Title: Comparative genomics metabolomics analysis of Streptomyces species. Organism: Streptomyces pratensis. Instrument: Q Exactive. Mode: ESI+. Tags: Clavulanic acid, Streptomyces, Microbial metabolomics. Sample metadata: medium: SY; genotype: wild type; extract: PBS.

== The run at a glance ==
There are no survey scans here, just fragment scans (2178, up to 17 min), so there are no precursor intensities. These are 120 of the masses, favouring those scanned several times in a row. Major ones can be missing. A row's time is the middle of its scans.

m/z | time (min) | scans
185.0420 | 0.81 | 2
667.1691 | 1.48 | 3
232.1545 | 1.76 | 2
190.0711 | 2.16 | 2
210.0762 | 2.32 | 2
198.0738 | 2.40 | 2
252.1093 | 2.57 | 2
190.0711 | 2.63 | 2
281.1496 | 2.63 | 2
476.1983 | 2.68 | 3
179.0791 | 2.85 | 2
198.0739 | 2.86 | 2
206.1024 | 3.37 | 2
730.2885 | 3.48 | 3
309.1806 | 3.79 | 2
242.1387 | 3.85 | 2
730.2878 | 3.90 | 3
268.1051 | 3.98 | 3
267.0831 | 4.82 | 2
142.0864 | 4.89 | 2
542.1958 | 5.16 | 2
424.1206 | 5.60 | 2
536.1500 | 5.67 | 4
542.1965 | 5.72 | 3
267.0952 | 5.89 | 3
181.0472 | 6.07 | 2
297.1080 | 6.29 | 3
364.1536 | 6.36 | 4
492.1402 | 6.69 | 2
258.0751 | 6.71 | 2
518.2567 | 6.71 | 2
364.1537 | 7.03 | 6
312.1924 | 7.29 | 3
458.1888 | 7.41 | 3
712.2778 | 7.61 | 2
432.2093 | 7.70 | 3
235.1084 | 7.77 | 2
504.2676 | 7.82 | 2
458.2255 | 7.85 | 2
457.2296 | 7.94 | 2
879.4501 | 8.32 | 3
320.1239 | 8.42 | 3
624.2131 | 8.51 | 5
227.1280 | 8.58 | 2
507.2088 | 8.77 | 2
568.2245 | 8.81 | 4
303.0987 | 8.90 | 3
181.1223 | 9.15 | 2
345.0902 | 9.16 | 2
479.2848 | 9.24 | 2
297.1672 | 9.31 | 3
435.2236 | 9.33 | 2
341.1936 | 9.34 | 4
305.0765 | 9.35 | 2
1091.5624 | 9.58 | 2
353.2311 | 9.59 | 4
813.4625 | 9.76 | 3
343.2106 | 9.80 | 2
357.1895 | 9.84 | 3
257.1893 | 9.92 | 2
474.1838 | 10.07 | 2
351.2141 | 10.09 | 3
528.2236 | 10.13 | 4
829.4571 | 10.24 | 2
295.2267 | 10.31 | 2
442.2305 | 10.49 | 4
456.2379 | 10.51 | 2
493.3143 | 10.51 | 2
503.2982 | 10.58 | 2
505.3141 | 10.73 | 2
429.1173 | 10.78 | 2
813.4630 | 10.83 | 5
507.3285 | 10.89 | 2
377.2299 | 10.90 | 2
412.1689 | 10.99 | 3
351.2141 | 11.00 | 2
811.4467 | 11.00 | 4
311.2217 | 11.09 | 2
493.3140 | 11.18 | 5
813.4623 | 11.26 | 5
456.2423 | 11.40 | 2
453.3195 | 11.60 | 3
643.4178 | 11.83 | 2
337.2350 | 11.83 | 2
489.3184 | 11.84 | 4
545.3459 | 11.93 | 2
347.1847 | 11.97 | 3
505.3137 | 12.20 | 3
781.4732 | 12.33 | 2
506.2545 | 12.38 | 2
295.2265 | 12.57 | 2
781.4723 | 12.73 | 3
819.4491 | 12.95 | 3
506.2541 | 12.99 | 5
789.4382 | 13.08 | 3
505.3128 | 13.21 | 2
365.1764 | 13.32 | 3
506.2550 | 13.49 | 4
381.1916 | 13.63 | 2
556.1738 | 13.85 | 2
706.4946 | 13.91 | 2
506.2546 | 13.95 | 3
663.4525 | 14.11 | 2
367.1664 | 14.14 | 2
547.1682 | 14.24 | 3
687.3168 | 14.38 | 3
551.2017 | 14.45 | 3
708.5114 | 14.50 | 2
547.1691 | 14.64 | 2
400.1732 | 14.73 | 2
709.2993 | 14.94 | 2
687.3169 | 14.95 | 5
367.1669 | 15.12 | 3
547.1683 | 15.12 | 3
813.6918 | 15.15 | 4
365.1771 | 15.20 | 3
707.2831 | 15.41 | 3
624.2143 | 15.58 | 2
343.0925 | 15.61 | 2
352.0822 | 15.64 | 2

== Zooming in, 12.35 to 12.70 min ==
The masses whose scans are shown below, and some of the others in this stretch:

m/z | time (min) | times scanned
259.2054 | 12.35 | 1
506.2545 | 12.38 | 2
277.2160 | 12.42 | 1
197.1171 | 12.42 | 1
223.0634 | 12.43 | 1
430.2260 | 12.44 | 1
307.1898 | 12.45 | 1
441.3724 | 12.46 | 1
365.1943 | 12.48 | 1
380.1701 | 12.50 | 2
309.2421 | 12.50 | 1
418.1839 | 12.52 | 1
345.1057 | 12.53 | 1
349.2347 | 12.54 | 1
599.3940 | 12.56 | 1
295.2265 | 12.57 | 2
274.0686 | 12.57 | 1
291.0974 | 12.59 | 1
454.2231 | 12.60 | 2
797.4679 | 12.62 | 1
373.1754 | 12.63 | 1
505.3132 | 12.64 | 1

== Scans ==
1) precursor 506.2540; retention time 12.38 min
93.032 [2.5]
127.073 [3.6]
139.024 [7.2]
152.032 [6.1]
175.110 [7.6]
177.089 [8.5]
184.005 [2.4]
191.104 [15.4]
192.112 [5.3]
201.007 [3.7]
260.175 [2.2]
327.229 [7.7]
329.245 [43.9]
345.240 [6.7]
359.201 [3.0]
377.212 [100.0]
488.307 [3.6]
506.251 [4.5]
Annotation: Likely formula C25H41NO6S ([M+Na]+, ion C25H41NNaO6S+).
Peak assignments: 139.024 = C3H7O6+; 152.032 = C5H7NNaO3+; 175.110 = C10H16NaO+; 177.089 = C9H14NaO2+; 191.104 = C10H16NaO2+; 327.229 = C20H32NaO2+ (loss of C5H9NO4S); 329.245 = C20H34NaO2+ (loss of C5H7NO4S); 345.240 = C20H34NaO3+ (loss of C5H7NO3S); 377.212 = C20H34NaO3S+ (loss of C5H7NO3); 506.251 = precursor

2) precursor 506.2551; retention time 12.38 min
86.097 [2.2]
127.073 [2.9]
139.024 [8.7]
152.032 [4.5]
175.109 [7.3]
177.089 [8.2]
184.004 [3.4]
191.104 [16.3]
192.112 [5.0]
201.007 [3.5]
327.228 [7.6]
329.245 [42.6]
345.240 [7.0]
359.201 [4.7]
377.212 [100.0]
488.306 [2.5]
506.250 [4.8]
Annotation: Likely formula C25H41NO6S ([M+Na]+, ion C25H41NNaO6S+).
Peak assignments: 139.024 = C3H7O6+; 152.032 = C5H7NNaO3+; 175.109 = C10H16NaO+; 177.089 = C9H14NaO2+; 191.104 = C10H16NaO2+; 329.245 = C20H34NaO2+ (loss of C5H7NO4S); 345.240 = C20H34NaO3+ (loss of C5H7NO3S); 359.201 = C20H32NaO2S+ (loss of C5H9NO4); 377.212 = C20H34NaO3S+ (loss of C5H7NO3); 506.250 = precursor

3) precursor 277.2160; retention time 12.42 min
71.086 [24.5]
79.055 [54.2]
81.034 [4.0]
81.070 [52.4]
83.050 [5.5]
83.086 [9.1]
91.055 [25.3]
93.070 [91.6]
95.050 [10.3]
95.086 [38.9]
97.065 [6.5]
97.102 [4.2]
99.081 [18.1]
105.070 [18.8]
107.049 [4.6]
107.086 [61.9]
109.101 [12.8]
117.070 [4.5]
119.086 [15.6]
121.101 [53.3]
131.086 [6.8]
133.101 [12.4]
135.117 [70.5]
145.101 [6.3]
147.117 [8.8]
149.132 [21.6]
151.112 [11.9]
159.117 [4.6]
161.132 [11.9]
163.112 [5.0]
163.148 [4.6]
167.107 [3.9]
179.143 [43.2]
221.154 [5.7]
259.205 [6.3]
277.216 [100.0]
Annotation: Composition C18H29O2+; not identified further.
Peak assignments: 71.086 = C5H11+; 79.055 = C6H7+ (loss of C12H22O2); 81.034 = C5H5O+ (loss of C13H24O); 81.070 = C6H9+ (loss of C12H20O2); 83.050 = C5H7O+ (loss of C13H22O); 83.086 = C6H11+ (loss of C12H18O2); 91.055 = C7H7+ (loss of C11H22O2); 93.070 = C7H9+ (loss of C11H20O2); 95.050 = C6H7O+ (loss of C12H22O); 95.086 = C7H11+ (loss of C11H18O2); 97.065 = C6H9O+ (loss of C12H20O); 97.102 = C7H13+ (loss of C11H16O2); 99.081 = C6H11O+ (loss of C12H18O); 105.070 = C8H9+ (loss of C10H20O2); 107.049 = C7H7O+ (loss of C11H22O); 107.086 = C8H11+ (loss of C10H18O2); 109.101 = C8H13+ (loss of C10H16O2); 117.070 = C9H9+ (loss of C9H20O2); 119.086 = C9H11+ (loss of C9H18O2); 121.101 = C9H13+ (loss of C9H16O2); 131.086 = C10H11+ (loss of C8H18O2); 133.101 = C10H13+ (loss of C8H16O2); 135.117 = C10H15+ (loss of C8H14O2); 145.101 = C11H13+ (loss of C7H16O2); 147.117 = C11H15+ (loss of C7H14O2); 149.132 = C11H17+ (loss of C7H12O2); 151.112 = C10H15O+ (loss of C8H14O); 159.117 = C12H15+ (loss of C6H14O2); 161.132 = C12H17+ (loss of C6H12O2); 163.112 = C11H15O+ (loss of C7H14O); 163.148 = C12H19+ (loss of C6H10O2); 167.107 = C10H15O2+ (loss of C8H14); 179.143 = C12H19O+ (loss of C6H10O); 221.154 = C14H21O2+ (loss of C4H8); 259.205 = C18H27O+ (loss of H2O); 277.216 = precursor

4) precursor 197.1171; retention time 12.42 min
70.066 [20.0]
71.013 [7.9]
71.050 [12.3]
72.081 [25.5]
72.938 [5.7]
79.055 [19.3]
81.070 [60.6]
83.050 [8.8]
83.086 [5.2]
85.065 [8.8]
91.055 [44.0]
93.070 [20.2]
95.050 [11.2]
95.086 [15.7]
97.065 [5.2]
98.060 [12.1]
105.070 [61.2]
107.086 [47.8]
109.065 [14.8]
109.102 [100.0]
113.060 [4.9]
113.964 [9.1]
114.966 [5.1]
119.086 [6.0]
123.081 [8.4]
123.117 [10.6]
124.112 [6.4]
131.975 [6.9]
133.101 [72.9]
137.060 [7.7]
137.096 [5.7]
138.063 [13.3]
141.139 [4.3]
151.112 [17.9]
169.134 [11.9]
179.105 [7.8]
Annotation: Losses from the precursor: CH2O2 to 151.112, CH2O2 + H2O to 133.101, C2H2O3 to 123.117. Small ions: 151.112 C10H15O+, 137.096 C9H13O+, 133.101 C10H13+, 124.112 C8H14N+, 123.117 C9H15+, 123.081 C8H11O+, 119.086 C9H11+, 109.102 C8H13+, 109.065 C7H9O+, 107.086 C8H11+, 105.070 C8H9+, 97.065 C6H9O+, 95.086 C7H11+, 95.050 C6H7O+, 93.070 C7H9+, 91.055 C7H7+, 85.065 C5H9O+, 83.086 C6H11+, 83.050 C5H7O+, 81.070 C6H9+, 79.055 C6H7+, 72.081 C4H10N+, 71.050 C4H7O+, 71.013 C3H3O2+.

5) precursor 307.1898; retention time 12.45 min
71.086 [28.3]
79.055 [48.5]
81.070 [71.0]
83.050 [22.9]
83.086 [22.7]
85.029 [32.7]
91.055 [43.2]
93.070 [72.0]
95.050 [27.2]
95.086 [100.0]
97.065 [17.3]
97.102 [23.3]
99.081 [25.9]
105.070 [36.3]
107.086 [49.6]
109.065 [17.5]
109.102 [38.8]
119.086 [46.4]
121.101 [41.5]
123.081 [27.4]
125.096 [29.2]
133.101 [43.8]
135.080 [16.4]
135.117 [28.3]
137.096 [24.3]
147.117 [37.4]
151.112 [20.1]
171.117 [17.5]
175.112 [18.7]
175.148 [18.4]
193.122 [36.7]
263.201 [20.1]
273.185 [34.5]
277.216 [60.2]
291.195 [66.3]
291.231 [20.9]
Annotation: Composition C18H27O4+; not identified further.
Peak assignments: 71.086 = C5H11+; 79.055 = C6H7+; 81.070 = C6H9+; 83.050 = C5H7O+; 83.086 = C6H11+; 85.029 = C4H5O2+; 91.055 = C7H7+; 93.070 = C7H9+; 95.050 = C6H7O+; 95.086 = C7H11+; 97.065 = C6H9O+; 97.102 = C7H13+; 99.081 = C6H11O+; 105.070 = C8H9+; 107.086 = C8H11+; 109.065 = C7H9O+ (loss of C11H18O3); 109.102 = C8H13+ (loss of C10H14O4); 119.086 = C9H11+ (loss of C9H16O4); 121.101 = C9H13+ (loss of C9H14O4); 123.081 = C8H11O+ (loss of C10H16O3); 125.096 = C8H13O+ (loss of C10H14O3); 133.101 = C10H13+ (loss of C8H14O4); 135.080 = C9H11O+ (loss of C9H16O3); 135.117 = C10H15+ (loss of C8H12O4); 137.096 = C9H13O+ (loss of C9H14O3); 147.117 = C11H15+ (loss of C7H12O4); 151.112 = C10H15O+ (loss of C8H12O3); 171.117 = C13H15+ (loss of C5H12O4); 175.112 = C12H15O+ (loss of C6H12O3); 175.148 = C13H19+ (loss of C5H8O4); 193.122 = C12H17O2+ (loss of C6H10O2); 263.201 = C17H27O2+ (loss of CO2)

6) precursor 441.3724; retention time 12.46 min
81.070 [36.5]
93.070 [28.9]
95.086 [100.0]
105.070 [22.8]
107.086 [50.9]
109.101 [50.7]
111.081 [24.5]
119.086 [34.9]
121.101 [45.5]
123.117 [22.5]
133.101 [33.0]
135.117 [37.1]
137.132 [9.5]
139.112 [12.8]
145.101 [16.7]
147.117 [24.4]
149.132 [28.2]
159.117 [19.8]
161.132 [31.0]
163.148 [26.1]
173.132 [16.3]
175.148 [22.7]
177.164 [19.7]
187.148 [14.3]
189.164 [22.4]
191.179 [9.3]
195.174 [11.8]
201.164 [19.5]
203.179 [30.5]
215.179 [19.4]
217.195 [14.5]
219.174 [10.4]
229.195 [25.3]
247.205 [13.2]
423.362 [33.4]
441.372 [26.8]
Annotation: Composition C30H49O2+; not identified further.
Peak assignments: 81.070 = C6H9+; 93.070 = C7H9+; 95.086 = C7H11+; 105.070 = C8H9+; 107.086 = C8H11+; 109.101 = C8H13+; 111.081 = C7H11O+; 119.086 = C9H11+; 121.101 = C9H13+; 123.117 = C9H15+; 133.101 = C10H13+; 135.117 = C10H15+; 137.132 = C10H17+; 139.112 = C9H15O+; 145.101 = C11H13+; 147.117 = C11H15+; 149.132 = C11H17+; 159.117 = C12H15+; 161.132 = C12H17+; 163.148 = C12H19+; 173.132 = C13H17+; 175.148 = C13H19+; 177.164 = C13H21+; 187.148 = C14H19+; 189.164 = C14H21+; 191.179 = C14H23+; 195.174 = C13H23O+; 201.164 = C15H21+; 203.179 = C15H23+; 215.179 = C16H23+; 217.195 = C16H25+; 219.174 = C15H23O+; 229.195 = C17H25+; 247.205 = C17H27O+ (loss of C13H22O); 423.362 = C30H47O+ (loss of H2O); 441.372 = precursor

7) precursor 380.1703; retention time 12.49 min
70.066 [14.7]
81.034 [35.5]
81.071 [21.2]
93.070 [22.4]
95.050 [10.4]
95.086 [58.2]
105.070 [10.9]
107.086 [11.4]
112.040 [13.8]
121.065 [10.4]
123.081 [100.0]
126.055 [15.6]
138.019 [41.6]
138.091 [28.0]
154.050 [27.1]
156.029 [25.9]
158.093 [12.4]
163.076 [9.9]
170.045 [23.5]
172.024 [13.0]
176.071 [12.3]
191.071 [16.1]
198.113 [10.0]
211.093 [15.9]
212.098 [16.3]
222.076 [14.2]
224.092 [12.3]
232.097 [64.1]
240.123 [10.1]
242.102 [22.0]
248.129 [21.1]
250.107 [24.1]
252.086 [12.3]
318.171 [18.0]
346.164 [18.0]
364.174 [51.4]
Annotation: Likely formula C19H25NO7 ([M+H]+, ion C19H26NO7+).
Peak assignments: 70.066 = C4H8N+; 81.034 = C5H5O+; 81.071 = C6H9+; 93.070 = C7H9+; 95.050 = C6H7O+; 95.086 = C7H11+; 105.070 = C8H9+; 107.086 = C8H11+; 112.040 = C5H6NO2+; 121.065 = C8H9O+; 123.081 = C8H11O+; 126.055 = C6H8NO2+; 138.019 = C6H4NO3+; 138.091 = C8H12NO+; 154.050 = C7H8NO3+; 156.029 = C6H6NO4+; 163.076 = C10H11O2+; 170.045 = C7H8NO4+; 172.024 = C6H6NO5+; 176.071 = C10H10NO2+; 191.071 = C11H11O3+ (loss of C8H15NO4); 198.113 = C10H16NO3+ (loss of C9H10O4); 222.076 = C11H12NO4+ (loss of C8H14O3); 224.092 = C11H14NO4+ (loss of C8H12O3); 232.097 = C13H14NO3+ (loss of C6H12O4); 240.123 = C12H18NO4+ (loss of C7H8O3); 242.102 = C11H16NO5+ (loss of C8H10O2); 248.129 = C14H18NO3+ (loss of C5H8O4); 250.107 = C13H16NO4+ (loss of C6H10O3); 252.086 = C12H14NO5+ (loss of C7H12O2); 318.171 = C18H24NO4+ (loss of CH2O3)

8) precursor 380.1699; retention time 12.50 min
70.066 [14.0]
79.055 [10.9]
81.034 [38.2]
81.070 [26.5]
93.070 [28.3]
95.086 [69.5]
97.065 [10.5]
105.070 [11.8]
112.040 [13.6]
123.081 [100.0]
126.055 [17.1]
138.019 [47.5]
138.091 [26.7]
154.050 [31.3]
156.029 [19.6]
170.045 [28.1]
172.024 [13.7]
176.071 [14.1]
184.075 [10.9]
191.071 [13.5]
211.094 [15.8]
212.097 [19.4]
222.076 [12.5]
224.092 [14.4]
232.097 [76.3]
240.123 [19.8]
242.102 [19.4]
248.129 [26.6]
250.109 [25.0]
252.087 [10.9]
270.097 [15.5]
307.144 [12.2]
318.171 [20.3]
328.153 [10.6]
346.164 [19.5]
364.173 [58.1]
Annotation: Likely formula C19H25NO7 ([M+H]+, ion C19H26NO7+).
Peak assignments: 70.066 = C4H8N+; 79.055 = C6H7+; 81.034 = C5H5O+; 81.070 = C6H9+; 93.070 = C7H9+; 95.086 = C7H11+; 97.065 = C6H9O+; 105.070 = C8H9+; 112.040 = C5H6NO2+; 123.081 = C8H11O+; 126.055 = C6H8NO2+; 138.019 = C6H4NO3+; 138.091 = C8H12NO+; 154.050 = C7H8NO3+; 156.029 = C6H6NO4+; 170.045 = C7H8NO4+; 172.024 = C6H6NO5+; 176.071 = C10H10NO2+; 184.075 = C12H10NO+ (loss of C7H16O6); 191.071 = C11H11O3+ (loss of C8H15NO4); 222.076 = C11H12NO4+ (loss of C8H14O3); 224.092 = C11H14NO4+ (loss of C8H12O3); 232.097 = C13H14NO3+ (loss of C6H12O4); 240.123 = C12H18NO4+ (loss of C7H8O3); 248.129 = C14H18NO3+ (loss of C5H8O4); 250.109 = C13H16NO4+ (loss of C6H10O3); 252.087 = C12H14NO5+ (loss of C7H12O2); 270.097 = C12H16NO6+ (loss of C7H10O); 318.171 = C18H24NO4+ (loss of CH2O3); 328.153 = C16H24O7+•

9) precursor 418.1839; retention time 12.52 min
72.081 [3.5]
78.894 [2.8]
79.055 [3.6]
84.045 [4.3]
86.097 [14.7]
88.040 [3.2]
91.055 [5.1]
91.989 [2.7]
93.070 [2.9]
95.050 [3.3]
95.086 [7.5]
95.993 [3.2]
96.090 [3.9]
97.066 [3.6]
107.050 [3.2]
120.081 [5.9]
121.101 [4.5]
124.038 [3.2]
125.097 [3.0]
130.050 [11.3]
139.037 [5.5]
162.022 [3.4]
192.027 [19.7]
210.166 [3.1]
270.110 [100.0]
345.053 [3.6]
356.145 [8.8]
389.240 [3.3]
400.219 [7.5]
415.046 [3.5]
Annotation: Small ions: 130.050 C5H8NO3+, 120.081 C8H10N+, 95.086 C7H11+, 86.097 C5H12N+.

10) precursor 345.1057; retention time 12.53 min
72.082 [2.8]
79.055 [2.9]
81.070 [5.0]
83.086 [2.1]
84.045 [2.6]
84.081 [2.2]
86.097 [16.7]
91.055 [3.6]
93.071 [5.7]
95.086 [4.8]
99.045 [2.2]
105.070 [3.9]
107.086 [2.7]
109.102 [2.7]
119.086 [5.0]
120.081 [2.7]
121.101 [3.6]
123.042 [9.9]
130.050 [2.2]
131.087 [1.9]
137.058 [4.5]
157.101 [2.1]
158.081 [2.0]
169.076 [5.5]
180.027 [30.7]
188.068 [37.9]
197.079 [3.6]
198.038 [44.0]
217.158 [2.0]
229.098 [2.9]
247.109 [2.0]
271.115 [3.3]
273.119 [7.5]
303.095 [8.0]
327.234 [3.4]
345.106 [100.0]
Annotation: Likely formula C15H18N2O6 ([M+Na]+, ion C15H18N2NaO6+). Likely class: Carboxylic acids and derivatives.
Ranked candidates for C15H18N2O6 [M+Na]+: CC(=O)NC(CC(=O)O)C(=O)NC(Cc1ccccc1)C(=O)O (in silico) 0.11; CC(=O)NC(CC(=O)NC(Cc1ccccc1)C(=O)O)C(=O)O (in silico) 0.03; none of these 0.86
Peak assignments: 72.082 = C4H10N+; 79.055 = C6H7+; 81.070 = C6H9+; 83.086 = C6H11+; 84.045 = C4H6NO+; 84.081 = C5H10N+; 86.097 = C5H12N+; 91.055 = C7H7+; 93.071 = C7H9+; 95.086 = C7H11+; 99.045 = C5H7O2+; 105.070 = C8H9+; 107.086 = C8H11+; 109.102 = C8H13+; 119.086 = C9H11+; 120.081 = C8H10N+; 121.101 = C9H13+; 123.042 = C5H8NaO2+; 130.050 = C5H8NO3+; 131.087 = C10H11+; 137.058 = C6H10NaO2+; 157.101 = C12H13+ (loss of C3H5N2NaO6); 158.081 = C7H12NO3+ (loss of C8H6NNaO3); 169.076 = C11H9N2+ (loss of C4H9NaO6); 180.027 = C6H7NNaO4+ (loss of C9H11NO2); 188.068 = C9H11NNaO2+ (loss of C6H7NO4); 197.079 = C8H14NaO4+ (loss of C7H4N2O2); 198.038 = C6H9NNaO5+ (loss of C9H9NO); 229.098 = C13H13N2O2+ (loss of C2H5NaO4); 247.109 = C13H15N2O3+ (loss of C2H3NaO3); 345.106 = precursor

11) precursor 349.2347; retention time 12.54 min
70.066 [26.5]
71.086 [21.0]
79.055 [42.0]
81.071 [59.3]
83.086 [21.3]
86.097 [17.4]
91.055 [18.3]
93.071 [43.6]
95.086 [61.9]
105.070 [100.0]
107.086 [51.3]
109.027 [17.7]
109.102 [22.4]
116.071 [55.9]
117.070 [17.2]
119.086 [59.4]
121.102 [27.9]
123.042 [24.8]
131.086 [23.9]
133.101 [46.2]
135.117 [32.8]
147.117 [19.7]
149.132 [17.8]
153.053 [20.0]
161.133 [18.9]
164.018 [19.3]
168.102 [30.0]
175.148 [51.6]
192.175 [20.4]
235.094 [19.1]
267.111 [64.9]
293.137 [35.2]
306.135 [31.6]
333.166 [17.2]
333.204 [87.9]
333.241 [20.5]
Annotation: Small ions: 149.132 C11H17+, 147.117 C11H15+, 135.117 C10H15+, 133.101 C10H13+, 131.086 C10H11+, 121.102 C9H13+, 119.086 C9H11+, 117.070 C9H9+, 116.071 C5H10NO2+, 109.102 C8H13+, 107.086 C8H11+, 105.070 C8H9+, 95.086 C7H11+, 93.071 C7H9+, 91.055 C7H7+, 86.097 C5H12N+, 83.086 C6H11+, 81.071 C6H9+, 79.055 C6H7+.

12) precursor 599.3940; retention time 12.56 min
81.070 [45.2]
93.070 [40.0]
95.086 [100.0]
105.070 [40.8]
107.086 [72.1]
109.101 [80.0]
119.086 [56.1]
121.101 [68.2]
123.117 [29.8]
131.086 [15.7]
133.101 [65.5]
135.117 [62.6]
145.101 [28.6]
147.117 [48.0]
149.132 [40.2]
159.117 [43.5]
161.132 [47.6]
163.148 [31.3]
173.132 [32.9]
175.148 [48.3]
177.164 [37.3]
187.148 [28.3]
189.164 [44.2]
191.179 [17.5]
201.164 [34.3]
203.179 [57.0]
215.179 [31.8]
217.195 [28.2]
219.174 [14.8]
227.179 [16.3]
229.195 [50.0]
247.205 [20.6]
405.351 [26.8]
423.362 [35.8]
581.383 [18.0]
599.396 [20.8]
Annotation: Tentatively soyasapogenol B 3-O-beta-glucuronide, CC1(C)CC(O)C2(C)CCC3(C)C(=CCC4C5(C)CCC(OC6OC(C(=O)O)C(O)C(O)C6O)C(C)(CO)C5CCC43C)C2C1 or a related isomer (C36H58O9, [M+H-2H2O]+).
Ranked candidates for C36H58O9 [M+H-2H2O]+: soyasapogenol B 3-O-beta-glucuronide, CC1(C)CC(O)C2(C)CCC3(C)C(=CCC4C5(C)CCC(OC6OC(C(=O)O)C(O)C(O)C6O)C(C)(CO)C5CCC43C)C2C1 0.24; none of these 0.76
Peak assignments: 81.070 = C6H9+; 93.070 = C7H9+; 95.086 = C7H11+; 105.070 = C8H9+; 107.086 = C8H11+; 109.101 = C8H13+; 119.086 = C9H11+; 121.101 = C9H13+; 123.117 = C9H15+; 131.086 = C10H11+; 133.101 = C10H13+; 135.117 = C10H15+; 145.101 = C11H13+; 147.117 = C11H15+; 149.132 = C11H17+; 159.117 = C12H15+; 161.132 = C12H17+; 163.148 = C12H19+; 173.132 = C13H17+; 175.148 = C13H19+; 177.164 = C13H21+; 187.148 = C14H19+; 189.164 = C14H21+; 191.179 = C14H23+; 201.164 = C15H21+; 203.179 = C15H23+; 215.179 = C16H23+; 217.195 = C16H25+; 219.174 = C15H23O+; 227.179 = C17H23+; 229.195 = C17H25+; 247.205 = C17H27O+; 405.351 = C30H45+ (loss of C6H10O7); 423.362 = C30H47O+ (loss of C6H8O6); 581.383 = C36H53O6+ (loss of H2O); 599.396 = precursor

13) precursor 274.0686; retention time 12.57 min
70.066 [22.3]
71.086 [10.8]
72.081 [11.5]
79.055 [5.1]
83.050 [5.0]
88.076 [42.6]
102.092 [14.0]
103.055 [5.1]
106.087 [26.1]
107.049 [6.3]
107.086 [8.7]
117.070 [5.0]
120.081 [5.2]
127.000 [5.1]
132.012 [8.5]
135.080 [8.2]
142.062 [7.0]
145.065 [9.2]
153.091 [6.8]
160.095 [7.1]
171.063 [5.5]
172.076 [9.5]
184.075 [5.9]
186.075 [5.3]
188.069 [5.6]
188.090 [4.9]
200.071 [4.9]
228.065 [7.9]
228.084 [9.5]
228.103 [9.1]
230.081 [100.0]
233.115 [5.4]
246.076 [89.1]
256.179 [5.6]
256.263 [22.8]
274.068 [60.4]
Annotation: Small ions: 135.080 C9H11O+, 120.081 C8H10N+, 117.070 C9H9+, 107.086 C8H11+, 107.049 C7H7O+, 106.087 C4H12NO2+, 103.055 C8H7+, 102.092 C5H12NO+, 88.076 C4H10NO+, 79.055 C6H7+, 72.081 C4H10N+, 71.086 C5H11+.

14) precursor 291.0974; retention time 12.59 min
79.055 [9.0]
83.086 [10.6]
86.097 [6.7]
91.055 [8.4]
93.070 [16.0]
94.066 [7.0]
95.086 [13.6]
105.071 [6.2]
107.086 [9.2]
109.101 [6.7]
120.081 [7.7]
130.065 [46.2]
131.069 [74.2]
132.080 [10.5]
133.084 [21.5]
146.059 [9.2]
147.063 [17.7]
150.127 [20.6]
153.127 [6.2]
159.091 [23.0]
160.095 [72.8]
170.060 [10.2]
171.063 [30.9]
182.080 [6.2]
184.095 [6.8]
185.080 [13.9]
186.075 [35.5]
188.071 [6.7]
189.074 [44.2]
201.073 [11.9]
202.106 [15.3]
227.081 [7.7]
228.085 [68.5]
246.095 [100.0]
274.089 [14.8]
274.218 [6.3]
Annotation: Small ions: 159.091 C10H11N2+, 130.065 C9H8N+, 120.081 C8H10N+, 109.101 C8H13+, 107.086 C8H11+, 105.071 C8H9+, 95.086 C7H11+, 94.066 C6H8N+, 93.070 C7H9+, 91.055 C7H7+, 86.097 C5H12N+, 83.086 C6H11+, 79.055 C6H7+.

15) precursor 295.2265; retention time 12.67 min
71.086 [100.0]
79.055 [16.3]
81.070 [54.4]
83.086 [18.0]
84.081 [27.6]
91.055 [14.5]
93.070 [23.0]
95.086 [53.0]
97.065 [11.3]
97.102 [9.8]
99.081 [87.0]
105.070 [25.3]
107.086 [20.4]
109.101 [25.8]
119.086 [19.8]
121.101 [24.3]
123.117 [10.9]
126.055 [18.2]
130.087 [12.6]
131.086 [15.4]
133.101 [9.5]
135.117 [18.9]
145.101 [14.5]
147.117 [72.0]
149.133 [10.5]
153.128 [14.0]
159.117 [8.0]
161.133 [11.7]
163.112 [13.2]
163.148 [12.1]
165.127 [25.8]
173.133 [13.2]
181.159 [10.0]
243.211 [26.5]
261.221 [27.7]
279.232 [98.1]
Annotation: Small ions: 165.127 C11H17O+, 163.148 C12H19+, 163.112 C11H15O+, 161.133 C12H17+, 153.128 C10H17O+, 149.133 C11H17+, 147.117 C11H15+, 135.117 C10H15+, 133.101 C10H13+, 123.117 C9H15+, 121.101 C9H13+, 119.086 C9H11+, 109.101 C8H13+, 107.086 C8H11+, 105.070 C8H9+, 99.081 C6H11O+, 97.102 C7H13+, 97.065 C6H9O+, 95.086 C7H11+, 93.070 C7H9+, 91.055 C7H7+, 84.081 C5H10N+, 83.086 C6H11+, 81.070 C6H9+, 71.086 C5H11+.

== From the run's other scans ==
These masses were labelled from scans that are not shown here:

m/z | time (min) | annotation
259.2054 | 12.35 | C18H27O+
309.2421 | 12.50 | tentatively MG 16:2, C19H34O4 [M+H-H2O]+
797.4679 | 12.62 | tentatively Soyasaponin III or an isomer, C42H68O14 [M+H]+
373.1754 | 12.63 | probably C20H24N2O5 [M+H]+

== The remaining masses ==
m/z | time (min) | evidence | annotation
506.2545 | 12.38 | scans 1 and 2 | probably C25H41NO6S [M+Na]+
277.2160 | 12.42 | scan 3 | C18H29O2+
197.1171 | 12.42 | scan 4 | unknown
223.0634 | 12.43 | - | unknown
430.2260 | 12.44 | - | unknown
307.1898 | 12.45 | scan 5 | C18H27O4+
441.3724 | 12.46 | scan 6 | C30H49O2+
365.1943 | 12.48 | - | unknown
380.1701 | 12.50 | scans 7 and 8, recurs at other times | probably C19H25NO7 [M+H]+ (perhaps background, or a peak's tail)
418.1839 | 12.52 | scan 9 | unknown
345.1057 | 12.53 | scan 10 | probably C15H18N2O6 [M+Na]+
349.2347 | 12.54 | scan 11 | unknown
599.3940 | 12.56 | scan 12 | tentatively soyasapogenol B 3-O-beta-glucuronide or an isomer, C36H58O9 [M+H-2H2O]+
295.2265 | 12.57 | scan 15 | unknown
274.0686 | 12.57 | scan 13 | unknown
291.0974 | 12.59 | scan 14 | unknown
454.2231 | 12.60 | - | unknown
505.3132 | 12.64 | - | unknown